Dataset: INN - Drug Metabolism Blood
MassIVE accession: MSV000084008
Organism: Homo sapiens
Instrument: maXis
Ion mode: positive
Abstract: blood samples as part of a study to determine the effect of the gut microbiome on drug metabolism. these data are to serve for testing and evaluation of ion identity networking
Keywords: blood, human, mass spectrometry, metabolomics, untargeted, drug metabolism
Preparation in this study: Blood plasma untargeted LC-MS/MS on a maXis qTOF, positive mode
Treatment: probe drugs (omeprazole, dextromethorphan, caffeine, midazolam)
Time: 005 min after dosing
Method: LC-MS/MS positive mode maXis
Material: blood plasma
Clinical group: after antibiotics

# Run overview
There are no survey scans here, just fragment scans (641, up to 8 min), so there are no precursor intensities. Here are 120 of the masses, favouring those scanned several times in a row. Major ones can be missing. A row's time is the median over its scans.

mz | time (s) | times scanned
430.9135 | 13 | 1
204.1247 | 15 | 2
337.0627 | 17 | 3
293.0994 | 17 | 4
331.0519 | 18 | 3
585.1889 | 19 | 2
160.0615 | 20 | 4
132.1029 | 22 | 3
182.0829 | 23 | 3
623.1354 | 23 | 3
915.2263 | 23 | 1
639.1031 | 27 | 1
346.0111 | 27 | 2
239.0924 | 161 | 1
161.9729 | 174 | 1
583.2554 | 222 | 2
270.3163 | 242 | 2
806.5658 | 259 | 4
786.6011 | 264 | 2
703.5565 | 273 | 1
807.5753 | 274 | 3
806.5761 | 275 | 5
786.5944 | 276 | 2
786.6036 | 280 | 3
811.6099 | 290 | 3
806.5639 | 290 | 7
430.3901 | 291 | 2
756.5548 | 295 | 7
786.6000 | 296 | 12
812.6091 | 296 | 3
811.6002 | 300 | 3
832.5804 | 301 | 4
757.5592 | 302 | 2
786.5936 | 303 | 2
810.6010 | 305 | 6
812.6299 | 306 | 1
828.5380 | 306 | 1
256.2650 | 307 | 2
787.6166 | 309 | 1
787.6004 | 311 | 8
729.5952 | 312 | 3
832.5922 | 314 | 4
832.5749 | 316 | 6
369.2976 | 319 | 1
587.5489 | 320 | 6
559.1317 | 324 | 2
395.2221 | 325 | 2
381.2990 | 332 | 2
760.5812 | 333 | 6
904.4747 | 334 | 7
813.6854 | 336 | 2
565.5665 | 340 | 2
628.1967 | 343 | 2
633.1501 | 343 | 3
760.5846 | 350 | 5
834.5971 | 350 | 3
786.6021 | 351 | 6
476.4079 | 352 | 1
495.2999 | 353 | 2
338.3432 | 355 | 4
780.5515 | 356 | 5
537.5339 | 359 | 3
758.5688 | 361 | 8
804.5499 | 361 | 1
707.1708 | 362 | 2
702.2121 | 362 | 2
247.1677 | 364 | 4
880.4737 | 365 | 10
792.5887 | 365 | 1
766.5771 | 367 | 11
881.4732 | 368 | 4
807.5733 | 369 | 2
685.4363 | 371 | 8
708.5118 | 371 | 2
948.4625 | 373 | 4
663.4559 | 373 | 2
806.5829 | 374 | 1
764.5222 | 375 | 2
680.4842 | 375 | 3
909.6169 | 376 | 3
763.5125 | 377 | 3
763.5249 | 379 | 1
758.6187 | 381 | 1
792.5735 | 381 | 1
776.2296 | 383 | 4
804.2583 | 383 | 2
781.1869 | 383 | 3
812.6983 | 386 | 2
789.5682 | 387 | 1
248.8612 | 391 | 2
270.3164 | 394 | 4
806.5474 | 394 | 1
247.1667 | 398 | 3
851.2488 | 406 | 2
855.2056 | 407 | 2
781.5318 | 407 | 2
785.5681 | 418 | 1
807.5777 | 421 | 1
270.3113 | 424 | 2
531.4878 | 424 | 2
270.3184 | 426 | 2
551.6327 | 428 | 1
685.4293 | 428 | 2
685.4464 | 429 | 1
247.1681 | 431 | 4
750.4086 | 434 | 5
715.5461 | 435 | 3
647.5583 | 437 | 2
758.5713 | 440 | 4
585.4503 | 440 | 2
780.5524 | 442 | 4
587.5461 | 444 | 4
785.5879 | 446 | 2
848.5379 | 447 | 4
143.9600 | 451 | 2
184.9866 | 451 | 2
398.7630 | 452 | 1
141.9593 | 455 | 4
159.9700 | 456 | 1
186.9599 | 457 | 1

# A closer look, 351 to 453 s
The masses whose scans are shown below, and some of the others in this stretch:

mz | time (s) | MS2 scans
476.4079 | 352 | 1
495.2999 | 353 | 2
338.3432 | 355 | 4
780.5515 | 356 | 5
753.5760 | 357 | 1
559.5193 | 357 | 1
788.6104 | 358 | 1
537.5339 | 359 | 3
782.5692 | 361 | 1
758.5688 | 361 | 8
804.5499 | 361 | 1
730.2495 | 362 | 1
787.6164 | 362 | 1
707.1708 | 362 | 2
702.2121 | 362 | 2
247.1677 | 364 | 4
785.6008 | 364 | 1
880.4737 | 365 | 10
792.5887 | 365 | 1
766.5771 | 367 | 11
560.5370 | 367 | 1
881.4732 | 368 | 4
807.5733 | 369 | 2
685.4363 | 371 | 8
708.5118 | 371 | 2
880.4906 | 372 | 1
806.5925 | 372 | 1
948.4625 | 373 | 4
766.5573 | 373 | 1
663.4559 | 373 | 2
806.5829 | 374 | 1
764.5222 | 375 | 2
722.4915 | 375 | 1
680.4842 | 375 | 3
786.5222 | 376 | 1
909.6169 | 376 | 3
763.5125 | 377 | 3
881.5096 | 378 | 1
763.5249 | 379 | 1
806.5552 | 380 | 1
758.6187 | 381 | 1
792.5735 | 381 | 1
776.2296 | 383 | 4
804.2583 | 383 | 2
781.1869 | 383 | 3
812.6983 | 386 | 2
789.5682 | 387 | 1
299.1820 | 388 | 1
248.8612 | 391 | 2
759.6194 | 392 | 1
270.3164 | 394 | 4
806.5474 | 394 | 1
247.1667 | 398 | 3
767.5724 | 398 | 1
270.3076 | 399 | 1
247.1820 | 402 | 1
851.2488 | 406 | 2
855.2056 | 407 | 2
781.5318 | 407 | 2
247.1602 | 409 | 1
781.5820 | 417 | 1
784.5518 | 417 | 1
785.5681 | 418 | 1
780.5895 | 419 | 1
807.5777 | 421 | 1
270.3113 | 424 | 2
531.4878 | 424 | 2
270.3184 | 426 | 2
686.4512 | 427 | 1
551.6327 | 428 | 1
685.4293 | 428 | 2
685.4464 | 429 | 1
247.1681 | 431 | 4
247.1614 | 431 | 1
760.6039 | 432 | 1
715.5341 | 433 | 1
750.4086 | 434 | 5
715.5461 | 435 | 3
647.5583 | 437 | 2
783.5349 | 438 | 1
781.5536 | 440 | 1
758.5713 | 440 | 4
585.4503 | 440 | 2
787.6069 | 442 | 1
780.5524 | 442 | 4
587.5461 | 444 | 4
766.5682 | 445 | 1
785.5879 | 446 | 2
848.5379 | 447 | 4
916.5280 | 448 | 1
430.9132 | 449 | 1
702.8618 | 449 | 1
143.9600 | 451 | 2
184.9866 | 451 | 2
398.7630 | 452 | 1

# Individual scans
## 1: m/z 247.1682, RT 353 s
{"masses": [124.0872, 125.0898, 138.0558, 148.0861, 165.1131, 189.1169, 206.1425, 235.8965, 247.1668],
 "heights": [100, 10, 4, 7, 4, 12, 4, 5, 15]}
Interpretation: Ion formula C12H19N6+; adduct and structure open. A better scan would help confirm this. Estimated probability 0.94.
Peaks: 124.0872 C6H10N3+ (C6H9N3 lost); 148.0861 C8H10N3+ (C4H9N3 lost); 165.1131 C8H13N4+ (C4H6N2 lost); 206.1425 C10H16N5+ (C2H3N lost); 247.1668 C12H19N6+ (precursor)

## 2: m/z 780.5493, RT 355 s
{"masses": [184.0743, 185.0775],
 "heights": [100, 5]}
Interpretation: C44H79NO8P+; most likely C44H78NO8P as [M+H]+. No structure assigned. A better scan would help confirm this. Estimated probability 0.76.

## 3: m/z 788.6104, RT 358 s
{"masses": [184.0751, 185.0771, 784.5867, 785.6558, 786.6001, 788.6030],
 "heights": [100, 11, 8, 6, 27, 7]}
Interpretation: Ion formula probably C44H85NO8P+. Estimated probability 0.87. Class: Glycerophospholipids. The selected precursor is its M+2 isotope peak.

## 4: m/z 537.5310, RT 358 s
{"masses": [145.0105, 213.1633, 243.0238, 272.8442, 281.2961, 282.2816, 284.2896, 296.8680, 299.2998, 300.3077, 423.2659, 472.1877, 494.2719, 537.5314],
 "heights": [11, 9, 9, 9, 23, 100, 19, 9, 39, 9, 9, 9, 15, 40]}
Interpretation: [M+H]+ of C34H68N2O2; a weak lead is N-[2-(hexadecanoylamino)ethyl]hexadecanamide, CCCCCCCCCCCCCCCC(=O)NCCNC(=O)CCCCCCCCCCCCCCC or something close to it. A better scan would help confirm this. Estimated probability 0.63.
Peaks: 213.1633 C16H21+; 281.2961 C18H37N2+; 282.2816 C18H36NO+; 537.5314 C34H69N2O2+ (precursor)

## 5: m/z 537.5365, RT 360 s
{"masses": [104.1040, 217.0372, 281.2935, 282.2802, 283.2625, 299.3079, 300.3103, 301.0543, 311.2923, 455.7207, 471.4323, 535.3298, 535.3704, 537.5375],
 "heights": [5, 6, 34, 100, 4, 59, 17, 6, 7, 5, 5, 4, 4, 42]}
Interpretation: [M+H]+ of C34H68N2O2; a weak lead is N-[2-(hexadecanoylamino)ethyl]hexadecanamide, CCCCCCCCCCCCCCCC(=O)NCCNC(=O)CCCCCCCCCCCCCCC or something close to it. Estimated probability 0.65.
Peaks: 281.2935 C18H37N2+; 282.2802 C18H36NO+; 283.2625 C18H35O2+; 299.3079 C18H39N2O+; 311.2923 C20H39O2+; 537.5375 C34H69N2O2+ (precursor)

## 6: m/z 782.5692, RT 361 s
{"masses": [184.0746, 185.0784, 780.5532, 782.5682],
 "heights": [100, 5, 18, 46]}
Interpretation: Ion formula probably C44H81NO8P+. Estimated probability 0.70. Class: Glycerophospholipids.

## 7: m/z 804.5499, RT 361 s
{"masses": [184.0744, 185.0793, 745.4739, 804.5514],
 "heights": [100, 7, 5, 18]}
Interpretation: C46H79NO8P+; most likely C46H78NO8P as [M+H]+. No structure assigned. Estimated probability 0.76. Class: Glycerophospholipids.
Peaks: 745.4739 C43H70O8P+ (C3H9N lost); 804.5514 C46H79NO8P+ (precursor)

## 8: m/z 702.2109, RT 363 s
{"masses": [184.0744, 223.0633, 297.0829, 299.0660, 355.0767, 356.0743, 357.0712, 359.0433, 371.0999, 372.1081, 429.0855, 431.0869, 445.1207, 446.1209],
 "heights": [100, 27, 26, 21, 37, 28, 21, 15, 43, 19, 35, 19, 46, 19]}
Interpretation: Likely siloxane background ion. A better scan would help confirm this. Estimated probability 0.93.

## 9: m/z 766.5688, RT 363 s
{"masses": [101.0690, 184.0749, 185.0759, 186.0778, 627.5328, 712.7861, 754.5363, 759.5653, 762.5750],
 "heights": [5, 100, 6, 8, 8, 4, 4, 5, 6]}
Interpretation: Ion formula probably C44H81NO7P+. Estimated probability 0.74.

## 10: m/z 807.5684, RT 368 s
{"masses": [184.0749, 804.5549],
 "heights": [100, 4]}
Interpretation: Ion formula probably C45H80N2O8P+. A better scan would help confirm this. Estimated probability 0.65.

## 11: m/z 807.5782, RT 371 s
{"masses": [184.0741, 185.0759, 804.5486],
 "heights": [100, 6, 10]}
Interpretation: Ion formula probably C46H81NO8P+. The selected precursor is its M+1 isotope peak. Estimated probability 0.58.

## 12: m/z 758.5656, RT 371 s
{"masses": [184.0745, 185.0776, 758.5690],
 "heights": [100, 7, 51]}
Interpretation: C42H81NO8P+; most likely C42H80NO8P as [M+H]+. No structure assigned. A better scan would help confirm this. Estimated probability 0.76.

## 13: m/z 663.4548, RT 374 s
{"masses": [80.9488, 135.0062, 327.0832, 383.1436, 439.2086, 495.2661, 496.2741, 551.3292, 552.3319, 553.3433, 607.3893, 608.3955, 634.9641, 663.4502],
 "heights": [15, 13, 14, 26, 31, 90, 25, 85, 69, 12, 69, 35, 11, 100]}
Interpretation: [M+H]+ of C42H63O4P. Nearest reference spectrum Tris(2,4-di-tert-butylphenyl)phosphate, c1c(C(C)(C)C)ccc(OP(=O)(Oc2ccc(C(C)(C)C)cc2C(C)(C)C)Oc2ccc(C(C)(C)C)cc2C(C)(C)C)c1C(C)(C)C; the fit is partial, so an isomer is as likely.
Peaks: 383.1436 C22H24O4P+; 439.2086 C26H32O4P+; 495.2661 C30H40O4P+ (C12H24 lost); 551.3292 C34H48O4P+ (C8H16 lost); 607.3893 C38H56O4P+ (C4H8 lost); 663.4502 C42H64O4P+ (precursor)

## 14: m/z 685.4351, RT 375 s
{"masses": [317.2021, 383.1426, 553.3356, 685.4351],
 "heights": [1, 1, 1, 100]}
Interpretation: Elutes with scan 13, and together they fit one molecule, C42H63O4P, as [M+H]+ there and [M+Na]+ here. Likely Tris(2,4-di-tert-butylphenyl)phosphate, CC(C)(C)c1ccc(OP(=O)(Oc2ccc(C(C)(C)C)cc2C(C)(C)C)Oc2ccc(C(C)(C)C)cc2C(C)(C)C)c(C(C)(C)C)c1 (C42H63O4P, [M+Na]+). This ion alone may not settle the call. Estimated probability 0.71.
Peaks: 553.3356 C32H51NaO4P+ (C10H12 lost); 685.4351 C42H63NaO4P+ (precursor)

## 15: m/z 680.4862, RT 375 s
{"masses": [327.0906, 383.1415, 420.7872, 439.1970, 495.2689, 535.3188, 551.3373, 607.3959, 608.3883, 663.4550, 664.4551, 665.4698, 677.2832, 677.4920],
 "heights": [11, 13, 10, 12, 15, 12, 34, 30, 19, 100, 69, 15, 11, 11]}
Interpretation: Appears at about the same time as scan 14, and the two masses fit one molecule, C42H63O4P, as [M+Na]+ there and [M+NH4]+ here. That would make the ion C42H67NO4P+.
Peaks: 383.1415 C22H24O4P+; 495.2689 C30H40O4P+ (C12H27N lost); 607.3959 C38H56O4P+ (C4H11N lost); 608.3883 C37H55NO4P+ (C5H12 lost); 663.4550 C42H64O4P+ (NH3 lost); 664.4551 C41H63NO4P+ (CH4 lost)

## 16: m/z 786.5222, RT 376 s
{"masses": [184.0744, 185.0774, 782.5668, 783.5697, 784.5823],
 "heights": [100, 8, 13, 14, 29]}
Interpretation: Ion formula probably C42H77NO10P+. A better scan would help confirm this. Estimated probability 0.51.

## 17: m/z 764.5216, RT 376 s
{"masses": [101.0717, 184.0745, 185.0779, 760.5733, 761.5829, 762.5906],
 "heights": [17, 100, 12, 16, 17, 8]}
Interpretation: Ion formula probably C43H75NO8P+. A better scan would help confirm this. Estimated probability 0.71.

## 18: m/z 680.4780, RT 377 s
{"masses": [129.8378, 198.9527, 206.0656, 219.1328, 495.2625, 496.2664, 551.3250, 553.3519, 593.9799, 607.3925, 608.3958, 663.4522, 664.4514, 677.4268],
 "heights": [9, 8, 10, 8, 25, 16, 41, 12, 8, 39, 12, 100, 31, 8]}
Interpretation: Appears at about the same time as scan 14, and together they fit one molecule, C42H63O4P, as [M+Na]+ there and [M+NH4]+ here. The ion is then C42H67NO4P+.
Peaks: 495.2625 C30H40O4P+ (C12H27N lost); 496.2664 C29H39NO4P+ (C13H28 lost); 551.3250 C34H48O4P+ (C8H19N lost); 607.3925 C38H56O4P+ (C4H11N lost); 663.4522 C42H64O4P+ (NH3 lost); 664.4514 C41H63NO4P+ (CH4 lost)

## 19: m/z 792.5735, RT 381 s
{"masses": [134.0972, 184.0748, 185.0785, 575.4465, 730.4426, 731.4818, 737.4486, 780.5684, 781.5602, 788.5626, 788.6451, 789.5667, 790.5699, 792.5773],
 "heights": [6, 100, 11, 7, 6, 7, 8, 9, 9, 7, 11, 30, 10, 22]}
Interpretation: Ion formula probably C42H83NO10P+. Estimated probability 0.66.
Peaks: 134.0972 C9H12N+

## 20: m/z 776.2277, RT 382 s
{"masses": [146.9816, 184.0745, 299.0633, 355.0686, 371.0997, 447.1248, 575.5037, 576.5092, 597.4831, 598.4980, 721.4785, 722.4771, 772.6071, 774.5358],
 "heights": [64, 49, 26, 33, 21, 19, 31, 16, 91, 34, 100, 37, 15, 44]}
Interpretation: Likely siloxane background ion. A better scan would help confirm this. Estimated probability 0.90.

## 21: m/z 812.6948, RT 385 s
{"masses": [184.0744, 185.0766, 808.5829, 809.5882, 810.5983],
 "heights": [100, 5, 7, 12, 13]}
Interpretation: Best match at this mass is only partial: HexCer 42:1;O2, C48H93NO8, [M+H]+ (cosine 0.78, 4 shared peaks).

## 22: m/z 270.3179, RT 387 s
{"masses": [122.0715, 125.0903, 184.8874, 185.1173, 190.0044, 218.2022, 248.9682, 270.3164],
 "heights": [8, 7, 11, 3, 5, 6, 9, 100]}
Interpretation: Ion formula probably C18H40N+. A better scan would help confirm this.

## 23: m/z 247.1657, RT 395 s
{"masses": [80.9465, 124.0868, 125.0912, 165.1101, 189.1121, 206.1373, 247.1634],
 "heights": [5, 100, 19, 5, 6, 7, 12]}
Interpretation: Ion formula probably C12H19N6+. A better scan would help confirm this. Estimated probability 0.90.
Peaks: 124.0868 C6H10N3+ (C6H9N3 lost); 189.1121 C10H13N4+ (C2H6N2 lost)

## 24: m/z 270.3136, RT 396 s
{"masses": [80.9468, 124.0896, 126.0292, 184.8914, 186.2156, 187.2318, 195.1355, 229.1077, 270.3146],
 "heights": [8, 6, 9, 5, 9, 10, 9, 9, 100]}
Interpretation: Ion formula C18H40N+; adduct and structure open. A better scan would help confirm this.

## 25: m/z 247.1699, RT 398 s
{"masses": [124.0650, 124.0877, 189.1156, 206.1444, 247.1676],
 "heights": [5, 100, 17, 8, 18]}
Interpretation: Ion formula probably C12H19N6+. Estimated probability 0.74.
Peaks: 124.0877 C6H10N3+ (C6H9N3 lost); 189.1156 C10H13N4+ (C2H6N2 lost); 247.1676 C12H19N6+ (precursor)

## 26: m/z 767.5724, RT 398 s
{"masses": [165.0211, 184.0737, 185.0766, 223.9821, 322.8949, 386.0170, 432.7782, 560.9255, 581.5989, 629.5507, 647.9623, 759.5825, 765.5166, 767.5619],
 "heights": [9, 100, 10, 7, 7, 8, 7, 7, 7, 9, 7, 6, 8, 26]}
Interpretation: A weak lead: SM 38:5;O3, C43H79N2O7P, [M+H]+. Estimated probability 0.56.

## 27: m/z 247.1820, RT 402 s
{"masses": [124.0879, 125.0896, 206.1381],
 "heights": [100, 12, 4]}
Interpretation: Unknown.

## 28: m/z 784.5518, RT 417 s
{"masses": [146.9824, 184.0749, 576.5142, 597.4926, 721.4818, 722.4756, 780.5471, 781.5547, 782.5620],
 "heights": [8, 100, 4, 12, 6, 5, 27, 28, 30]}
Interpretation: Ion formula probably C43H79NO9P+.
Peaks: 146.9824 C4H4O4P+; 721.4818 C41H70O8P+; 722.4756 C40H69NO8P+

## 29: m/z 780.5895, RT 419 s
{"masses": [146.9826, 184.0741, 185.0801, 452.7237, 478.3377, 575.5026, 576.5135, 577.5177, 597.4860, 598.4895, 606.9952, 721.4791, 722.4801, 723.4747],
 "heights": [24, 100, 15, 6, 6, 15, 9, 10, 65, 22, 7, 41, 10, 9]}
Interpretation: Ion formula probably C45H83NO7P+.
Peaks: 146.9826 C4H4O4P+; 575.5026 C37H67O4+

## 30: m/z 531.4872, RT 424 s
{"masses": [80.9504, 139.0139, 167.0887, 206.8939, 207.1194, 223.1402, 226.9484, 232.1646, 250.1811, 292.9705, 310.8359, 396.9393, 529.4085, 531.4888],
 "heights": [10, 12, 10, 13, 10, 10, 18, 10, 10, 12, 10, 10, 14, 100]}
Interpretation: Ion formula C32H64N2NaO2+; adduct and structure open. This ion alone may not settle the call.

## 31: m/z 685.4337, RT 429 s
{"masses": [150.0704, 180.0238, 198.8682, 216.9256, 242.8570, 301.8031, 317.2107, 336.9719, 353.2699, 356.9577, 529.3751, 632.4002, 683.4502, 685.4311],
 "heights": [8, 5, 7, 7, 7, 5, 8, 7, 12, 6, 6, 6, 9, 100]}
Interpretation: Likely siloxane background ion. A better scan would help confirm this. Estimated probability 0.88.

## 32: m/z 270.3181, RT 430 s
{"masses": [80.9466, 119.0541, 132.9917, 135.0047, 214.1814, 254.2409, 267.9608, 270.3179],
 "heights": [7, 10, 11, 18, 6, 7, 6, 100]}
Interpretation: Ion formula C18H40N+; adduct and structure open. A better scan would help confirm this.

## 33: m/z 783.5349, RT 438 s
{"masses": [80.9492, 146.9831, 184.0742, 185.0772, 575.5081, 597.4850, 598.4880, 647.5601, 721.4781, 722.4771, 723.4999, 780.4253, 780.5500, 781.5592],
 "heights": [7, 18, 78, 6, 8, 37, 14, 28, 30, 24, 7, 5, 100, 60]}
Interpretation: Ion formula probably C42H76N2O9P+. A better scan would help confirm this. Estimated probability 0.67.
Peaks: 146.9831 C4H4O4P+; 721.4781 C41H70O8P+ (CH6N2O lost); 722.4771 C40H69NO8P+ (C2H7NO lost)

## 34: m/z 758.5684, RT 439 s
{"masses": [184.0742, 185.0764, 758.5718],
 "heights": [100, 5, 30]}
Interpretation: phosphatidylcholine; PC 34:2; C42H80NO8P; [M+H]+.

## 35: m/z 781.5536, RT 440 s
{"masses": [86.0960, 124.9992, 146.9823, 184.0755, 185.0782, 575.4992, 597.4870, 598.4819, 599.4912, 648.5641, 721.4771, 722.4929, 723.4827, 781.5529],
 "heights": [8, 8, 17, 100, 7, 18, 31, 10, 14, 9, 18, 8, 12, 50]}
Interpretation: Fragments with one fitting formula: 86.0960 C5H12N+.

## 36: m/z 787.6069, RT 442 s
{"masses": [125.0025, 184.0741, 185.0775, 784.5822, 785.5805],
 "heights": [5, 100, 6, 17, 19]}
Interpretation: Ion formula probably C44H85NO8P+. The selected precursor is its M+1 isotope peak. Estimated probability 0.77.

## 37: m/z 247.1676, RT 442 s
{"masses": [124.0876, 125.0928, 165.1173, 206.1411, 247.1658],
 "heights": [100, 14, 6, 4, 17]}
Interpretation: Ion formula probably C12H19N6+. A better scan would help confirm this. Estimated probability 0.90.
Peaks: 124.0876 C6H10N3+ (C6H9N3 lost); 206.1411 C10H16N5+ (C2H3N lost); 247.1658 C12H19N6+ (precursor)

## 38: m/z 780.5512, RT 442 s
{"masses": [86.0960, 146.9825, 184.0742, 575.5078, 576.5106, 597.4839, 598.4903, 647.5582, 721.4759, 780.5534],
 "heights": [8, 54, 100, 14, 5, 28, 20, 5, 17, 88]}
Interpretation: Elutes with scan 34, and the two masses fit one molecule, C42H80NO8P, as [M+H]+ there and [M+Na]+ here. So this ion is probably C42H80NNaO8P+.
Peaks: 86.0960 C5H12N+; 721.4759 C39H71NaO8P+ (C3H9N lost); 780.5534 C42H80NNaO8P+ (precursor)

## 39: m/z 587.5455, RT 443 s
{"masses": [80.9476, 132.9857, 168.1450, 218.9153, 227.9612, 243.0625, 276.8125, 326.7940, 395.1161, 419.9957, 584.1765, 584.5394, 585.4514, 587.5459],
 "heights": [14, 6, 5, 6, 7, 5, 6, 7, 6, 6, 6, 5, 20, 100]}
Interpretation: Ion formula C36H72N2NaO2+; adduct and structure open. This ion alone may not settle the call.

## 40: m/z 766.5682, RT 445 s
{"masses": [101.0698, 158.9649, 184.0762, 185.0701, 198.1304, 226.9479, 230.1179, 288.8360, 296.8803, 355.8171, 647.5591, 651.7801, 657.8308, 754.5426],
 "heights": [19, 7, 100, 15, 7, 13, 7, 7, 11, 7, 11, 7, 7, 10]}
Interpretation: Ion formula probably C44H81NO7P+. A better scan would help confirm this. Estimated probability 0.71.
Peaks: 184.0762 C12H10NO+

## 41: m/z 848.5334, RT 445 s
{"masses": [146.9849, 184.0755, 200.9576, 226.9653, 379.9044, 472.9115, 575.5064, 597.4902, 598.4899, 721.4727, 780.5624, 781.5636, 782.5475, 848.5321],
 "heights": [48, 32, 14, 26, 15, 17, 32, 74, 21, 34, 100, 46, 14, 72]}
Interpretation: Ion formula probably C45H80NNaO10P+. This ion alone may not settle the call.

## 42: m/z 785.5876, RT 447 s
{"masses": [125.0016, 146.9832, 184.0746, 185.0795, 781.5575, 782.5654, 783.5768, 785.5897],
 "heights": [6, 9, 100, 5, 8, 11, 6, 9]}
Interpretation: Ion formula probably C43H82N2O8P+. A better scan would help confirm this. Estimated probability 0.60.
Peaks: 125.0016 C2H6O4P+; 146.9832 C4H4O4P+; 785.5897 C43H82N2O8P+ (precursor)

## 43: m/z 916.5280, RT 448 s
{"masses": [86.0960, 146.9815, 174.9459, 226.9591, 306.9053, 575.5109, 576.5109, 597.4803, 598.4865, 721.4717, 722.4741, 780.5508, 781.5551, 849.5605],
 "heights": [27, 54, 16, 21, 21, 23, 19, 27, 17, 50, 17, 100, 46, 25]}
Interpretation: Ion formula probably C46H78NO17+. A better scan would help confirm this. Estimated probability 0.73.
Peaks: 86.0960 C5H12N+; 576.5109 C40H66NO+; 598.4865 C38H64NO4+

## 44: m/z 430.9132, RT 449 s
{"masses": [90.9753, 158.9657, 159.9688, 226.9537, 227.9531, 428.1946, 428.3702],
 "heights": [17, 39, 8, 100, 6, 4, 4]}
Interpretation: Likely salt cluster ion. Estimated probability 0.80.

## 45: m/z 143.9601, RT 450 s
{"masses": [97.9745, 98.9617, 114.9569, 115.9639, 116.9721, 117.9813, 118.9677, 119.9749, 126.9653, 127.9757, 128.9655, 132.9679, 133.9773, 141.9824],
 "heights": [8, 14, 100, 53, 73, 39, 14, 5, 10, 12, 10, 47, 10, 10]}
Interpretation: Likely inorganic or metal-containing ion. Estimated probability 0.80.

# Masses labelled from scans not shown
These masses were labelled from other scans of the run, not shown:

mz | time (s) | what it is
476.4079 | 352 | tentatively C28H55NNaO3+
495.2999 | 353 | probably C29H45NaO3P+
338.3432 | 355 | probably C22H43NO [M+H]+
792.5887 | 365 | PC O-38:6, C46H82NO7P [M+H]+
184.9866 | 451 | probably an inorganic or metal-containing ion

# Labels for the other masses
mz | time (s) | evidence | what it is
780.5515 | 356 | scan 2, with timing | probably C44H78NO8P [M+H]+, though it may just be [M+Na]+ of the molecule that gives 758.5688 (C42H80NO8P)
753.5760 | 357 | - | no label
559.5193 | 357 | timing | probably [M+Na]+ of the molecule that gives 537.5339 (tentatively N-[2-(hexadecanoylamino)ethyl]hexadecanamide or an isomer), usually a lab contaminant
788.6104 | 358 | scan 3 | perhaps an isotope peak of C44H85NO8P+
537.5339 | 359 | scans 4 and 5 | tentatively N-[2-(hexadecanoylamino)ethyl]hexadecanamide or an isomer, C34H68N2O2 [M+H]+, usually a lab contaminant
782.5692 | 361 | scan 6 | tentatively C44H81NO8P+
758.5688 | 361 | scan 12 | probably C42H80NO8P [M+H]+
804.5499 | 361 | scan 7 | probably C46H78NO8P [M+H]+
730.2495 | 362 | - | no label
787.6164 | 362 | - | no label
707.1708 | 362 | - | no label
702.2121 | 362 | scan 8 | probably a siloxane background ion
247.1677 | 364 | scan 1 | probably C12H19N6+
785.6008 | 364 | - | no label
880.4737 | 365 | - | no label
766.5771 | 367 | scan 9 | tentatively C44H81NO7P+
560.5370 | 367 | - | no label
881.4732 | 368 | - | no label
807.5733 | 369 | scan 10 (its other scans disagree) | tentatively C45H80N2O8P+
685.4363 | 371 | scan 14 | likely Tris(2,4-di-tert-butylphenyl)phosphate, C42H63O4P [M+Na]+, usually a lab contaminant
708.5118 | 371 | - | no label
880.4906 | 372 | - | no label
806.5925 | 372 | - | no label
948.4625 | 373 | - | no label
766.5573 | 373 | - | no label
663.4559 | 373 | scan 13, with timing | probably [M+H]+ of the molecule that gives 685.4363 (likely Tris(2,4-di-tert-butylphenyl)phosphate), usually a lab contaminant
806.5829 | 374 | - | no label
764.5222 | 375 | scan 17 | tentatively C43H75NO8P+
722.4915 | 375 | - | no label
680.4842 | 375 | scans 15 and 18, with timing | probably [M+NH4]+ of the molecule that gives 685.4363 (likely Tris(2,4-di-tert-butylphenyl)phosphate), usually a lab contaminant
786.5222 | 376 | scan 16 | tentatively C42H77NO10P+
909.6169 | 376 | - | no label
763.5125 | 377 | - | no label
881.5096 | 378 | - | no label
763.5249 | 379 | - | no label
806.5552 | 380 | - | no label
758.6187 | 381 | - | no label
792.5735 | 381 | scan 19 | tentatively C42H83NO10P+
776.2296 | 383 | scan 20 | probably a siloxane background ion
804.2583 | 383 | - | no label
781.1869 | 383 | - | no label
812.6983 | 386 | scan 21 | no label
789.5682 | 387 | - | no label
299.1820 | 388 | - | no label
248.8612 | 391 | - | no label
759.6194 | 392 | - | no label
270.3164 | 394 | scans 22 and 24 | tentatively C18H40N+
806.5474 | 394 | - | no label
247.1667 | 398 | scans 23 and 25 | tentatively C12H19N6+
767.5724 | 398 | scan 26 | tentatively SM 38:5;O3, C43H79N2O7P [M+H]+
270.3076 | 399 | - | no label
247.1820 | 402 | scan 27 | no label
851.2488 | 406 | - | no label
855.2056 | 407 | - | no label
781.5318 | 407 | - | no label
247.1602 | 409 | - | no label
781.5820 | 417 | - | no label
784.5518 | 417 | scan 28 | tentatively C43H79NO9P+
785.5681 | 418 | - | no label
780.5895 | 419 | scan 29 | tentatively C45H83NO7P+
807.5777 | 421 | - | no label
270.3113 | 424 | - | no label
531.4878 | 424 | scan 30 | probably C32H64N2NaO2+
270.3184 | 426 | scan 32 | probably C18H40N+
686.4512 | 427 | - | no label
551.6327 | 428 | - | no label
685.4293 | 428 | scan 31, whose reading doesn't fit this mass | no label
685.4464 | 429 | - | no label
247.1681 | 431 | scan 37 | tentatively C12H19N6+
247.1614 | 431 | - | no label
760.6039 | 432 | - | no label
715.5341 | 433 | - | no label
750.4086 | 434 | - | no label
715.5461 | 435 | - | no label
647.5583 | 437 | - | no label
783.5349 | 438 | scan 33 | tentatively C42H76N2O9P+
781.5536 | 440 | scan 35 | no label
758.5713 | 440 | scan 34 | PC 34:2, C42H80NO8P [M+H]+
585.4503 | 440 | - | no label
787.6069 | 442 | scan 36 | perhaps an isotope peak of C44H85NO8P+
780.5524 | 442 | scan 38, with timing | probably [M+Na]+ of the molecule that gives 758.5713 (PC 34:2)
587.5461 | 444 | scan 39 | probably C36H72N2NaO2+
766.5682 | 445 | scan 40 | tentatively C44H81NO7P+
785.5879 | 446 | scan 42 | tentatively C43H82N2O8P+
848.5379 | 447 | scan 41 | tentatively C45H80NNaO10P+
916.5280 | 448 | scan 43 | tentatively C46H78NO17+
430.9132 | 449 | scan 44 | probably a salt cluster ion
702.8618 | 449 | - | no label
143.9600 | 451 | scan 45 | probably an inorganic or metal-containing ion
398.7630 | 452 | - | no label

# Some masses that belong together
- At 359 s, 2 masses probably come from one molecule, tentatively N-[2-(hexadecanoylamino)ethyl]hexadecanamide or an isomer (C34H68N2O2), usually a lab contaminant: 537.5339 [M+H]+ and 559.5193 [M+Na]+.
- At 371 s, 3 masses probably come from one molecule, likely Tris(2,4-di-tert-butylphenyl)phosphate (C42H63O4P), usually a lab contaminant: 685.4363 [M+Na]+, 663.4559 [M+H]+ and 680.4842 [M+NH4]+.
- At 440 s, 2 masses probably come from one molecule, PC 34:2 (C42H80NO8P): 758.5713 [M+H]+ and 780.5524 [M+Na]+.